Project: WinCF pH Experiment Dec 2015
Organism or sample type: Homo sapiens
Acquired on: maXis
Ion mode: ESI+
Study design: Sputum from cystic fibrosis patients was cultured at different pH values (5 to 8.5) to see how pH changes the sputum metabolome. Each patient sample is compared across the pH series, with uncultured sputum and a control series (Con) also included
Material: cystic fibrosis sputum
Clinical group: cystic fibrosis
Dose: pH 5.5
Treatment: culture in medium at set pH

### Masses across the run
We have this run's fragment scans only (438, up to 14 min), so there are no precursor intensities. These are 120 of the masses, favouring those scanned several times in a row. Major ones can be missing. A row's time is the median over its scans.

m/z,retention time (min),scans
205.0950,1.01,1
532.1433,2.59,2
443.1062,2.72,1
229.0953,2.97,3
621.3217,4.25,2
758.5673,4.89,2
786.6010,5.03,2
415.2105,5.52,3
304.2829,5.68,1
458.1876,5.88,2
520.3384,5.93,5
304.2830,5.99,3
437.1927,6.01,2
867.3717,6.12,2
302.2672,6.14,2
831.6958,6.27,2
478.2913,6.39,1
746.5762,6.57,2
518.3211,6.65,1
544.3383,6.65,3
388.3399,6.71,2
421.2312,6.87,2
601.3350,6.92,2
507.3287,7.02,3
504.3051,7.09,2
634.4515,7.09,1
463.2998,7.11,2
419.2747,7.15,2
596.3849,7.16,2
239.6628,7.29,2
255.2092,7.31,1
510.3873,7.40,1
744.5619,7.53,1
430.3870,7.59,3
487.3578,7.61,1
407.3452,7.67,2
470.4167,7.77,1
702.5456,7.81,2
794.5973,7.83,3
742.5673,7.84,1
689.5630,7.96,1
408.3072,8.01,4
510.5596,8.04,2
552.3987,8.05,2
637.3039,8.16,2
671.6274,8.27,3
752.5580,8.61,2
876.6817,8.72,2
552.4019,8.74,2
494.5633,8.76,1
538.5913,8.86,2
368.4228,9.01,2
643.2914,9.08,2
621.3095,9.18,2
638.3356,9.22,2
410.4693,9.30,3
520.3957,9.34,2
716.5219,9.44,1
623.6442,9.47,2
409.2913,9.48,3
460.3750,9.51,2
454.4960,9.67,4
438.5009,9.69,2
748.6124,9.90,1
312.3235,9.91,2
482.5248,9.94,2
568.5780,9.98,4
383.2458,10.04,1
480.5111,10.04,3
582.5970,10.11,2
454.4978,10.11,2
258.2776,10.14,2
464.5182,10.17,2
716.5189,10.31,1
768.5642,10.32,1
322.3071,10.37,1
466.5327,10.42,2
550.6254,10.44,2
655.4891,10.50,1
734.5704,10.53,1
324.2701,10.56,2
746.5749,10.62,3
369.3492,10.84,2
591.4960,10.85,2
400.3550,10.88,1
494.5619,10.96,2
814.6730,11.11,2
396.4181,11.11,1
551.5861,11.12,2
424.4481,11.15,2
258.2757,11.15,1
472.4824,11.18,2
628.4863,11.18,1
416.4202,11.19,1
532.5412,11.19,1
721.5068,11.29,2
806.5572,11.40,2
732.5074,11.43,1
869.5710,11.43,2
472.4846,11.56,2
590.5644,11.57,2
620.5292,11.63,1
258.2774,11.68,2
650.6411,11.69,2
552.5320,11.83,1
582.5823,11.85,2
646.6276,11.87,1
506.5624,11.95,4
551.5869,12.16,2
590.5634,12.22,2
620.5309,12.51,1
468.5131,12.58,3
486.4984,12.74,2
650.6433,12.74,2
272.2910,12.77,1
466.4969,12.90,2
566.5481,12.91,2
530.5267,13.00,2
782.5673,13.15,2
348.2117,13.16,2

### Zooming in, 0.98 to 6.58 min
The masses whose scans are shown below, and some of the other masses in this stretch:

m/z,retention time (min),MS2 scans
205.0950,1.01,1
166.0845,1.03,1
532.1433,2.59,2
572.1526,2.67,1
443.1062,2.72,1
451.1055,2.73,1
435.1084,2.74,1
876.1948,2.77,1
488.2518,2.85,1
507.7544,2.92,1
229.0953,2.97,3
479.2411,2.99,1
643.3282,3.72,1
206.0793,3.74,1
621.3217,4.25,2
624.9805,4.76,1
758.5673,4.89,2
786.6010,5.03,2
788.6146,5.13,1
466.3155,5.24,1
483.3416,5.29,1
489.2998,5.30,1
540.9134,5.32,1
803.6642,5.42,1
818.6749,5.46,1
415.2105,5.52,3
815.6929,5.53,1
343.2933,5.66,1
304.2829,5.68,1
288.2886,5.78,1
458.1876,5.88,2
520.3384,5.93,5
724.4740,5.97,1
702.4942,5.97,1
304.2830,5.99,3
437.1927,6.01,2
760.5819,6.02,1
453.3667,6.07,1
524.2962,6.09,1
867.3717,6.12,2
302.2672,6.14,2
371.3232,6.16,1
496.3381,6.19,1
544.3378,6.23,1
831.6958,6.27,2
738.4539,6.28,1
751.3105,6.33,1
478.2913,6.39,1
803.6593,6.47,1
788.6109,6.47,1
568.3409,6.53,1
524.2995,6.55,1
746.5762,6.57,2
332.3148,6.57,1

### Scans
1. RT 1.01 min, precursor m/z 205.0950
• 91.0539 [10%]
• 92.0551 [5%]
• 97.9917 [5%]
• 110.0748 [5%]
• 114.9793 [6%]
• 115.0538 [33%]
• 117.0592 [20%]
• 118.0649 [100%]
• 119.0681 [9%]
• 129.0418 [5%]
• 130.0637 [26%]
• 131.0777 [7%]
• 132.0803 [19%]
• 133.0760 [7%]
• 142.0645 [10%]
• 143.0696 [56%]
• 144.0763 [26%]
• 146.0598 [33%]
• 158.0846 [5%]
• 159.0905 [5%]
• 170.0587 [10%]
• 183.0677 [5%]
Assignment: Ion C11H13N2O2+, likely [M+H]+ of C11H12N2O2; structure open. Estimated probability 0.96.
Peak formulas, by exact mass: 91.0539 = C7H7+; 115.0538 = C9H7+ loss of C2H6N2O2; 118.0649 = C8H8N+ loss of C3H5NO2; 130.0637 = C9H8N+ loss of C2H5NO2; 132.0803 = C9H10N+ loss of C2H3NO2; 133.0760 = C8H9N2+ loss of C3H4O2; 142.0645 = C10H8N+ loss of CH5NO2; 146.0598 = C9H8NO+ loss of C2H5NO; 159.0905 = C10H11N2+ loss of CH2O2; 170.0587 = C11H8NO+ loss of H2O + NH3

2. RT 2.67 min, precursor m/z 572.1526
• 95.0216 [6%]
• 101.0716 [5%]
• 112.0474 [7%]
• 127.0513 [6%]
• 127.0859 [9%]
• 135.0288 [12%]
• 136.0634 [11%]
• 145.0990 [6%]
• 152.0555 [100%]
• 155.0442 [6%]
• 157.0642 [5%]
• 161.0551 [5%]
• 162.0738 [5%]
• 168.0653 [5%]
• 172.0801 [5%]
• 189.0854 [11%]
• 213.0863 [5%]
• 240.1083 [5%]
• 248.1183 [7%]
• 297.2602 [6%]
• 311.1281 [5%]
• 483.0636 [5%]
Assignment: Small ions: 155.0442 C6H7N2O3+, 101.0716 C4H9N2O+. No formula scored well. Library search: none.

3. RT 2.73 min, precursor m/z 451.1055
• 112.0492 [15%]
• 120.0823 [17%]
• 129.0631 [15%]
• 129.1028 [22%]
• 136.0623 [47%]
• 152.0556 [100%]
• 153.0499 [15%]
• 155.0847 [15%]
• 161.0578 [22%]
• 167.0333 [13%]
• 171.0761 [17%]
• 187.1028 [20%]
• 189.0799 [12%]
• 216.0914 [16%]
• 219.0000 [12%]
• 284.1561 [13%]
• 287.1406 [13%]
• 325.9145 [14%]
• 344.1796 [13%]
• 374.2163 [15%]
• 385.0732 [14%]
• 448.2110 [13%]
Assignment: Small ions: 155.0847 C12H11+, 129.1028 C6H13N2O+, 112.0492 C4H6N3O+. No formula scored well. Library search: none.

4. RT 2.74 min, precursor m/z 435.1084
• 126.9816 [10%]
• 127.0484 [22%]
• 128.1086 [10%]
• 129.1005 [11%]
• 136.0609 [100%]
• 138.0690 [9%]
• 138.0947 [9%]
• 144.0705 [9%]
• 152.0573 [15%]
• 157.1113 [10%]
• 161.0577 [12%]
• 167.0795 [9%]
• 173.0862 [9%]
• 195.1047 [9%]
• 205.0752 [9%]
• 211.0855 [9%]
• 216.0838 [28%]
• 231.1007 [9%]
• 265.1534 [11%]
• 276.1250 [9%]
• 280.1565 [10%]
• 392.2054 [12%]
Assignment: No formula scored well. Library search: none.

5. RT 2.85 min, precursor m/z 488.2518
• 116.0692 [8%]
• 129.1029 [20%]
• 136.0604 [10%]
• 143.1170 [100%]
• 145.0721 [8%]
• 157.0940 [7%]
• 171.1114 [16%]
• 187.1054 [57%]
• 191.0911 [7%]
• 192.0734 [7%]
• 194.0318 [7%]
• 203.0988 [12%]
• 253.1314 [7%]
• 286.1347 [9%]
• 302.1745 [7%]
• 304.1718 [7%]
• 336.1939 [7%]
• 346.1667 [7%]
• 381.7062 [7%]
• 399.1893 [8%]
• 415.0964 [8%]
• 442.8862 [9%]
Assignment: Small ions: 129.1029 C6H13N2O+, 116.0692 C5H10NO2+. No formula scored well. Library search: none.

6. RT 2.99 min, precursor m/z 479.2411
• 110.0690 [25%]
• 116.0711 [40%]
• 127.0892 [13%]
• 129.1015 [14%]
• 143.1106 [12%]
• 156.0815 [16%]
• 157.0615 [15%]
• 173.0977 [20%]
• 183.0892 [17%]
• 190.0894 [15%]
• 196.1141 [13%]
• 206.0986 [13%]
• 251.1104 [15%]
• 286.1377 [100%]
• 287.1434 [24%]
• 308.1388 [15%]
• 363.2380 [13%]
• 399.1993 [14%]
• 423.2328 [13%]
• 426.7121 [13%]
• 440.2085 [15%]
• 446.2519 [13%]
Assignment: Small ions: 116.0711 C5H10NO2+. No formula scored well. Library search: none.

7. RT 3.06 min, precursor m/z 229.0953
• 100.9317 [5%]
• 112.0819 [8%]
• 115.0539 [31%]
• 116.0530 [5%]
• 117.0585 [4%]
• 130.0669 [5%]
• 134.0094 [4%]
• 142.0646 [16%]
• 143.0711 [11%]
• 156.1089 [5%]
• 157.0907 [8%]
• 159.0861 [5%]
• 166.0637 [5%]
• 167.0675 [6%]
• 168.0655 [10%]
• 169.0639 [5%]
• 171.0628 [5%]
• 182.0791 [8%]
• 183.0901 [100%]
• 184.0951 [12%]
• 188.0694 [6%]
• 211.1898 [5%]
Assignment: Ion C13H13N2O2+, likely [M+H]+ of C13H12N2O2; structure open. Estimated probability 0.90.
Peak formulas, by exact mass: 115.0539 = C9H7+; 142.0646 = C10H8N+ loss of C3H5NO2; 166.0637 = C12H8N+ loss of CH5NO2; 169.0639 = C12H9O+ loss of CH4N2O; 183.0901 = C12H11N2+ loss of CH2O2; 188.0694 = C11H10NO2+ loss of C2H3N

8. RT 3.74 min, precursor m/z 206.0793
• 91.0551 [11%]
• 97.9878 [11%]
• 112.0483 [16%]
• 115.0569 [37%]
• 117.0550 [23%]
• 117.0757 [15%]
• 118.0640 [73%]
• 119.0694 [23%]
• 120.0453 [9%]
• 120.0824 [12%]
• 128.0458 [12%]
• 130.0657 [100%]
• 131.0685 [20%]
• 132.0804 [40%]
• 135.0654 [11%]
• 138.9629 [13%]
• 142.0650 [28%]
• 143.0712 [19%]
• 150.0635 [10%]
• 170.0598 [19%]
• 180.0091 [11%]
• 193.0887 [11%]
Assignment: Likely Indolelactic acid, O=C(O)C(O)Cc1c[nH]c2ccccc12 (C11H11NO3, [M+H]+). Estimated probability 0.85.
Ranked candidates for C11H11NO3 [M+H]+: Indolelactic acid, O=C(O)C(O)Cc1c[nH]c2ccccc12 (85%); other (15%)
Peak formulas, by exact mass: 97.9878 = C3NO3+; 117.0550 = C5H9O3+ loss of C6H3N; 118.0640 = C8H8N+ (piece *c1c[nH]c2ccccc12); 130.0657 = C9H8N+ indolylmethyl (quinolinium); 132.0804 = C9H10N+ (piece *Cc1c[nH]c2ccccc12); 142.0650 = C10H8N+ loss of CH2O2 + H2O; 143.0712 = C10H9N+•; 170.0598 = C11H8NO+ loss of 2 H2O

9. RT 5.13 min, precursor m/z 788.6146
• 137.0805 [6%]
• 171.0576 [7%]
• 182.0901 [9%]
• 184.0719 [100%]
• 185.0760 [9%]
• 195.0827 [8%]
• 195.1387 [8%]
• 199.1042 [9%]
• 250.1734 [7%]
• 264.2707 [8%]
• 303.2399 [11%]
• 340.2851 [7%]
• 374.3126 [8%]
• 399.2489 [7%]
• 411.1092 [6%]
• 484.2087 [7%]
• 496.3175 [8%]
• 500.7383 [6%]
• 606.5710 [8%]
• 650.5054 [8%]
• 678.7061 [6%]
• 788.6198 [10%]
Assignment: phosphatidylcholine; PC 36:1; C44H86NO8P; [M+H]+.
Peak formulas, by exact mass: 137.0805 = C5H13O4+; 340.2851 = C20H38NO3+; 650.5054 = C35H73NO7P+; 788.6198 = precursor

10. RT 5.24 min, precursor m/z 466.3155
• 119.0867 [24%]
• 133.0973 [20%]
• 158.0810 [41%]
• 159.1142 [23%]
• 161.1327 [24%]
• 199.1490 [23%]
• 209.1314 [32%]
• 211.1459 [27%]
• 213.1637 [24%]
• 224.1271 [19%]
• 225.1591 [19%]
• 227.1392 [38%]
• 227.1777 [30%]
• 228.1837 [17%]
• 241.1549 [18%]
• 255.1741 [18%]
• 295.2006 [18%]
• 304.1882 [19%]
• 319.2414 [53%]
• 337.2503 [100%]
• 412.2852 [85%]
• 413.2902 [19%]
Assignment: The ion is C26H44NO6+. Estimated probability 1.00.
Peak formulas, by exact mass: 158.0810 = C7H12NO3+; 161.1327 = C12H17+; 209.1314 = C16H17+; 211.1459 = C16H19+; 213.1637 = C16H21+; 224.1271 = C12H18NO3+; 227.1777 = C17H23+; 255.1741 = C18H23O+; 304.1882 = C18H26NO3+; 319.2414 = C24H31+; 337.2503 = C24H33O+; 412.2852 = C26H38NO3+ loss of 3 H2O

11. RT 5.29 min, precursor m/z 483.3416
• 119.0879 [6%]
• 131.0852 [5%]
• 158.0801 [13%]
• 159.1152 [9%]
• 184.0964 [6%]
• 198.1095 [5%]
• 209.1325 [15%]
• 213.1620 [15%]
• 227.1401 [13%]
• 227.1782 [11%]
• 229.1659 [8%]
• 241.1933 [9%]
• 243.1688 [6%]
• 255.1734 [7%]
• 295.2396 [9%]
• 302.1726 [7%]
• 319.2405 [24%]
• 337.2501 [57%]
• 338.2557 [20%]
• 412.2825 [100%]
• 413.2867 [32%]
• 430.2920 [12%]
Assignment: Formula C26H43NO6, ion [M+NH4]+. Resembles glycocholic acid (CC(CCC(=O)NCC(=O)O)C1CCC2C3C(O)CC4CC(O)CCC4(C)C3CC(O)C12C) but not peak for peak; possibly an isomer.
Peak formulas, by exact mass: 158.0801 = C7H12NO3+; 159.1152 = C12H15+; 209.1325 = C16H17+; 213.1620 = C16H21+; 227.1782 = C17H23+; 241.1933 = C18H25+; 243.1688 = C12H23N2O3+; 255.1734 = C18H23O+; 319.2405 = C24H31+; 337.2501 = C24H33O+; 412.2825 = C26H38NO3+; 430.2920 = C26H40NO4+ loss of 2 H2O + NH3

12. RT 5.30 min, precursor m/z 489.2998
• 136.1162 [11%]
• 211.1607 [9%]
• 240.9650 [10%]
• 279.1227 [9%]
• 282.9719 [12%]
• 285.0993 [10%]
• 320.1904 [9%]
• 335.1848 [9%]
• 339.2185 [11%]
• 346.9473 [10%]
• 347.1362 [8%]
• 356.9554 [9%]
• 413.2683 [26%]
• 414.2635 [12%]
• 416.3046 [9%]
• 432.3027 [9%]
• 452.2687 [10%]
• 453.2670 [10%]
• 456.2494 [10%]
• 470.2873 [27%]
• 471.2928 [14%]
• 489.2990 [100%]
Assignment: Neutral losses: H2O to 471.2928. No formula scored well. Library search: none.

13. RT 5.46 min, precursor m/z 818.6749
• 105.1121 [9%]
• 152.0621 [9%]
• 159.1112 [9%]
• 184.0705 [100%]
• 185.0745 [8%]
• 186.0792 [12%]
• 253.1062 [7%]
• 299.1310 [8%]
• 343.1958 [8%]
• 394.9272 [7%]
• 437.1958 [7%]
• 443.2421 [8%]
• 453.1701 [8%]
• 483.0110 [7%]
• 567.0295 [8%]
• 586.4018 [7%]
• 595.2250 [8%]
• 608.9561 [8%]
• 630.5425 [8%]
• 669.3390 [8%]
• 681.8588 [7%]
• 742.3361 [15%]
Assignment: Best ion formula, uncertain: C46H94N2O7P+. What was isolated is the M+1 isotope of that ion.

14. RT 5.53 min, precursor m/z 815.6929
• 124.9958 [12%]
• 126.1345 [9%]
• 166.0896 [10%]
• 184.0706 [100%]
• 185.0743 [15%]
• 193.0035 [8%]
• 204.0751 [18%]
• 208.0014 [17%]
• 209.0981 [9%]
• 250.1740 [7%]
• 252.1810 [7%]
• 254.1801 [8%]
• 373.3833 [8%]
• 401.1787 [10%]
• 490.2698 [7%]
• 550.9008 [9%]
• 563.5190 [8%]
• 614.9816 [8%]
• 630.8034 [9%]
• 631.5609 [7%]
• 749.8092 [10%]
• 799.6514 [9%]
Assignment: Best ion formula, uncertain: C47H96N2O6P+. A better scan would help confirm this.

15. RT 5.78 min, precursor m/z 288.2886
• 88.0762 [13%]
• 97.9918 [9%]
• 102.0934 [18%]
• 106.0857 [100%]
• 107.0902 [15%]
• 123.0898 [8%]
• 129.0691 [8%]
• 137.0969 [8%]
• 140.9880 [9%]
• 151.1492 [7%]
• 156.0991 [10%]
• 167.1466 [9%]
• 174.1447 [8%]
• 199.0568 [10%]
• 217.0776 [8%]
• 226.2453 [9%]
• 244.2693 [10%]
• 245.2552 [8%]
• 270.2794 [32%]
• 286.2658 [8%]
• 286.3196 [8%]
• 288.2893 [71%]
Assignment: The ion is C17H38NO2+. Estimated probability 0.97.
Peak formulas, by exact mass: 88.0762 = C4H10NO+; 106.0857 = C4H12NO2+; 270.2794 = C17H36NO+ loss of H2O; 288.2893 = precursor

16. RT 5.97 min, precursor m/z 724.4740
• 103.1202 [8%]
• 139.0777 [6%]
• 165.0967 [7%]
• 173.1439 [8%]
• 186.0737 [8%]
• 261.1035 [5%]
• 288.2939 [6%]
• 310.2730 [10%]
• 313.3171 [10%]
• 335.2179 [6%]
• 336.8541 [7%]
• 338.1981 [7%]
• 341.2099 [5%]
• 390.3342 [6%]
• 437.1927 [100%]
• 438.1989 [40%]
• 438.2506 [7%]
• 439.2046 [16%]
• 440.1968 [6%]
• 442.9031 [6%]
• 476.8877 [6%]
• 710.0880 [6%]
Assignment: Best ion formula, uncertain: C41H67NNaO8+. This ion alone may not settle the call. Estimated probability 0.64.
Peak formulas, by exact mass: 186.0737 = C6H13NNaO4+; 310.2730 = C19H36NO2+; 335.2179 = C18H32NaO4+; 341.2099 = C22H29O3+; 437.1927 = C24H30NaO6+

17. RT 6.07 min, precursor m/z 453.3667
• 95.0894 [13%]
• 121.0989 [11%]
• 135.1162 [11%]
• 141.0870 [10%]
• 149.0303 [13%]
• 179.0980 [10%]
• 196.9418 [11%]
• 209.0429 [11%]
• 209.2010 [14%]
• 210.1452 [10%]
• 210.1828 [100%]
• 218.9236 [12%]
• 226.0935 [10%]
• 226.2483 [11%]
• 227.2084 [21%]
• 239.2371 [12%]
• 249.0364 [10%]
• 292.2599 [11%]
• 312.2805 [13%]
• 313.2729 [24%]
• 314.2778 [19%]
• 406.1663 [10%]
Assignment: Best ion formula, uncertain: C26H49N2O4+. Some main peaks are unassigned, so the spectrum may be mixed.

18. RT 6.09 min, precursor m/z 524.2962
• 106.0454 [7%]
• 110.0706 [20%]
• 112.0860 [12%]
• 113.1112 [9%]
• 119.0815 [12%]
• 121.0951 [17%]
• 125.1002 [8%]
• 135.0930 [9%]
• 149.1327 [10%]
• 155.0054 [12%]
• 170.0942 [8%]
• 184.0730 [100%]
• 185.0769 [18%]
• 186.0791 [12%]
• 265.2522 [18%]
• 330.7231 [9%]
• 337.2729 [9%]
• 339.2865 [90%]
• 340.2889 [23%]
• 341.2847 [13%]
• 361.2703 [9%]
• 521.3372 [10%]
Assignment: Likely the lipid LPS 18:1 (C24H46NO9P, [M+H]+). Estimated probability 0.75.
Peak formulas, by exact mass: 149.1327 = C11H17+; 170.0942 = C5H17NO3P+; 265.2522 = C18H33O+; 337.2729 = C21H37O3+; 339.2865 = C21H39O3+; 361.2703 = C23H37O3+

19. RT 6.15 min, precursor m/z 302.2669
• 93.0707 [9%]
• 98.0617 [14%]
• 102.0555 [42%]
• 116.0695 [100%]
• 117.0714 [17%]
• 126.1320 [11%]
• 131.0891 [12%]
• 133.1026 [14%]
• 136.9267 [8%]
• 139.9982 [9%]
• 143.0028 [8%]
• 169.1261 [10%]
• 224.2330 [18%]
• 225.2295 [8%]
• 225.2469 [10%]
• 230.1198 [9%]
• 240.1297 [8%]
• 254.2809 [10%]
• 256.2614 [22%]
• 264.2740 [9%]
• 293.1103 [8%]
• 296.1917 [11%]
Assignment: The ion is C17H36NO3+. Estimated probability 0.98.
Ranked candidates: 2-tetradecyloxirane-2-carboxylic acid, CCCCCCCCCCCCCCC1(C(=O)O)CO1 as [M+NH4]+ (7%); 5-dodecoxypiperidine-3,4-diol, CCCCCCCCCCCCOC1CNCC(O)C1O as [M+H]+ (4%); 2-dodecylpiperidine-3,4,5-triol, CCCCCCCCCCCCC1NCC(O)C(O)C1O as [M+H]+ (4%); other (85%)
Peak formulas, by exact mass: 102.0555 = C4H8NO2+; 116.0695 = C5H10NO2+; 256.2614 = C16H34NO+ loss of CH2O2

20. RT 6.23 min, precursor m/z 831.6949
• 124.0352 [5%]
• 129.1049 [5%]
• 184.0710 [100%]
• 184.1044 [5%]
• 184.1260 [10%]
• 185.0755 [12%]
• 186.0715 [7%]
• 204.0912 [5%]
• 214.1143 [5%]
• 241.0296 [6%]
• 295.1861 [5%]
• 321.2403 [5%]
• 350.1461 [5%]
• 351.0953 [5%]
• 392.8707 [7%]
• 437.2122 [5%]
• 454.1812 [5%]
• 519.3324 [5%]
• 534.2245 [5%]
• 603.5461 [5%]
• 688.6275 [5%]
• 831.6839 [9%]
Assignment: Tentatively the lipid SM 42:1;O3 (C47H95N2O7P, [M+H]+). A better scan would help confirm this. Estimated probability 0.69.
Peak formulas, by exact mass: 321.2403 = C20H33O3+; 603.5461 = C36H76O4P+; 831.6839 = precursor

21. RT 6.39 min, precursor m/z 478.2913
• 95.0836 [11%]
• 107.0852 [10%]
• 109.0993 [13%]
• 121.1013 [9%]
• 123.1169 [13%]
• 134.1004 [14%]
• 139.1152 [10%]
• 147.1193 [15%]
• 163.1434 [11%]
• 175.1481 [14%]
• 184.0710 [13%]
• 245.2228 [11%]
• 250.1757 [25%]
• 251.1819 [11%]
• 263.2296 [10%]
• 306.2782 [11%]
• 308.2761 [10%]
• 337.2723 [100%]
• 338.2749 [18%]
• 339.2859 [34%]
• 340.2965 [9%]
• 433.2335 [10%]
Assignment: The ion is C23H45NO7P+. Estimated probability 0.99.
Peak formulas, by exact mass: 107.0852 = C8H11+; 121.1013 = C9H13+; 123.1169 = C9H15+; 175.1481 = C13H19+; 306.2782 = C20H36NO+; 337.2723 = C21H37O3+; 339.2859 = C21H39O3+; 433.2335 = C21H38O7P+ loss of C2H7N

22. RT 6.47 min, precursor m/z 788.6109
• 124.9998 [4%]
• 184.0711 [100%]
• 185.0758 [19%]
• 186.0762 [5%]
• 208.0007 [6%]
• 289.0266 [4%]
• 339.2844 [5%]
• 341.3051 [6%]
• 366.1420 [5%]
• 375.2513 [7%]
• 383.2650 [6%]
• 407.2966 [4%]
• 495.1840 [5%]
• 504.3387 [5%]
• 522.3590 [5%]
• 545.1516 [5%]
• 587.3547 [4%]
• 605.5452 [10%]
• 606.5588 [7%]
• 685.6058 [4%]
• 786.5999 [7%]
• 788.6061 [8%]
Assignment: Fragments are those of a phosphatidylcholine. Mass fits PC 36:1, C44H86NO8P, as [M+H]+.
Peak formulas, by exact mass: 124.9998 = C2H6O4P+; 341.3051 = C21H41O3+; 375.2513 = C23H35O4+; 605.5452 = C39H73O4+

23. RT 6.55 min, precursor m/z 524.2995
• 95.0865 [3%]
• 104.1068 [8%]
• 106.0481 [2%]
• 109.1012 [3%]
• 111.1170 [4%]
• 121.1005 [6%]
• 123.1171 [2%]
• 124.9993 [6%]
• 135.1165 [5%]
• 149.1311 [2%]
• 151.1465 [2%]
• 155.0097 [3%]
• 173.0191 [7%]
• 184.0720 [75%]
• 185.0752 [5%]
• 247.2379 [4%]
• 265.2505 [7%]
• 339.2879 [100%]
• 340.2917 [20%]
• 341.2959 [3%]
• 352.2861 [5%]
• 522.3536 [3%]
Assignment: [M+H]+ of LPS 18:1, C24H46NO9P. Estimated probability 0.97.
Peak formulas, by exact mass: 104.1068 = C5H14NO+; 121.1005 = C9H13+; 124.9993 = C2H6O4P+; 135.1165 = C10H15+; 173.0191 = C3H10O6P+; 265.2505 = C18H33O+; 339.2879 = C21H39O3+

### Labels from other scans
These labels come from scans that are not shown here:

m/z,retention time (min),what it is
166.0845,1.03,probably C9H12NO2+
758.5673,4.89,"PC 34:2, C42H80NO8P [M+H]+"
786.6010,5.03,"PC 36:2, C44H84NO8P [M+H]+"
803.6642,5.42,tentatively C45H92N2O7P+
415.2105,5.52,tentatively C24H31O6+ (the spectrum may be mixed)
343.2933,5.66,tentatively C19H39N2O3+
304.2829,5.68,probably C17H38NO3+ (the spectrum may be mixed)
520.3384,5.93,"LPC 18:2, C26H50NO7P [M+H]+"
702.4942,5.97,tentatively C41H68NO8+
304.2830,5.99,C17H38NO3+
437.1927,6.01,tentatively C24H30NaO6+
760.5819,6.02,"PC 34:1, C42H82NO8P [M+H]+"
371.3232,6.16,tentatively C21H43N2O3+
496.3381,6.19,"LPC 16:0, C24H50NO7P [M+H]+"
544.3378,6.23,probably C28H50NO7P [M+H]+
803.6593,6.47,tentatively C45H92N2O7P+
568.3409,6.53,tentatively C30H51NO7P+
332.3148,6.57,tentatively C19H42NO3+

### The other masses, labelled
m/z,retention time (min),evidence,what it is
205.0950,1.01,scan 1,probably C11H12N2O2 [M+H]+
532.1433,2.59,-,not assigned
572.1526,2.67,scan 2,not assigned
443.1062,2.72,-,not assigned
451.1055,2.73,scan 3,not assigned
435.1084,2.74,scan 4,not assigned
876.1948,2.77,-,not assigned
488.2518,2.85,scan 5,not assigned
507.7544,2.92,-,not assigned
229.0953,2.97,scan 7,probably C13H12N2O2 [M+H]+
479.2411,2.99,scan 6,not assigned
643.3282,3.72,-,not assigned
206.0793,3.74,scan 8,"likely Indolelactic acid, C11H11NO3 [M+H]+"
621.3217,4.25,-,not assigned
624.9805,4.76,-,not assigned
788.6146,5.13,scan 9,"PC 36:1, C44H86NO8P [M+H]+"
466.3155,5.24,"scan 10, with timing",probably [M+H]+ of the molecule that gives 483.3416 (tentatively glycocholic acid or an isomer)
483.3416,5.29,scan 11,"tentatively glycocholic acid or an isomer, C26H43NO6 [M+NH4]+"
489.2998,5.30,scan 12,not assigned
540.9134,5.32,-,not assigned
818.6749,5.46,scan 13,perhaps an isotope peak of C46H94N2O7P+
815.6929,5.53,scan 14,tentatively C47H96N2O6P+
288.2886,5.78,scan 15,C17H38NO2+
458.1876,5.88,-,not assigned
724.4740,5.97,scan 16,tentatively C41H67NNaO8+
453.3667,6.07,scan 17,tentatively C26H49N2O4+ (the spectrum may be mixed)
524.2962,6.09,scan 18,"likely LPS 18:1, C24H46NO9P [M+H]+"
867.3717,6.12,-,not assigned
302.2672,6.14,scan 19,C17H36NO3+
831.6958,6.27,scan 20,"tentatively SM 42:1;O3, C47H95N2O7P [M+H]+"
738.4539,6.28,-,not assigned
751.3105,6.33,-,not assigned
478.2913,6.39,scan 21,C23H45NO7P+
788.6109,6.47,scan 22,"PC 36:1, C44H86NO8P [M+H]+"
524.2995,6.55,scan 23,"LPS 18:1, C24H46NO9P [M+H]+"
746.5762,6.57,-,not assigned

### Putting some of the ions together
- At 5.29 min, 2 masses probably come from one molecule, tentatively glycocholic acid or an isomer (C26H43NO6): 483.3416 [M+NH4]+ and 466.3155 [M+H]+.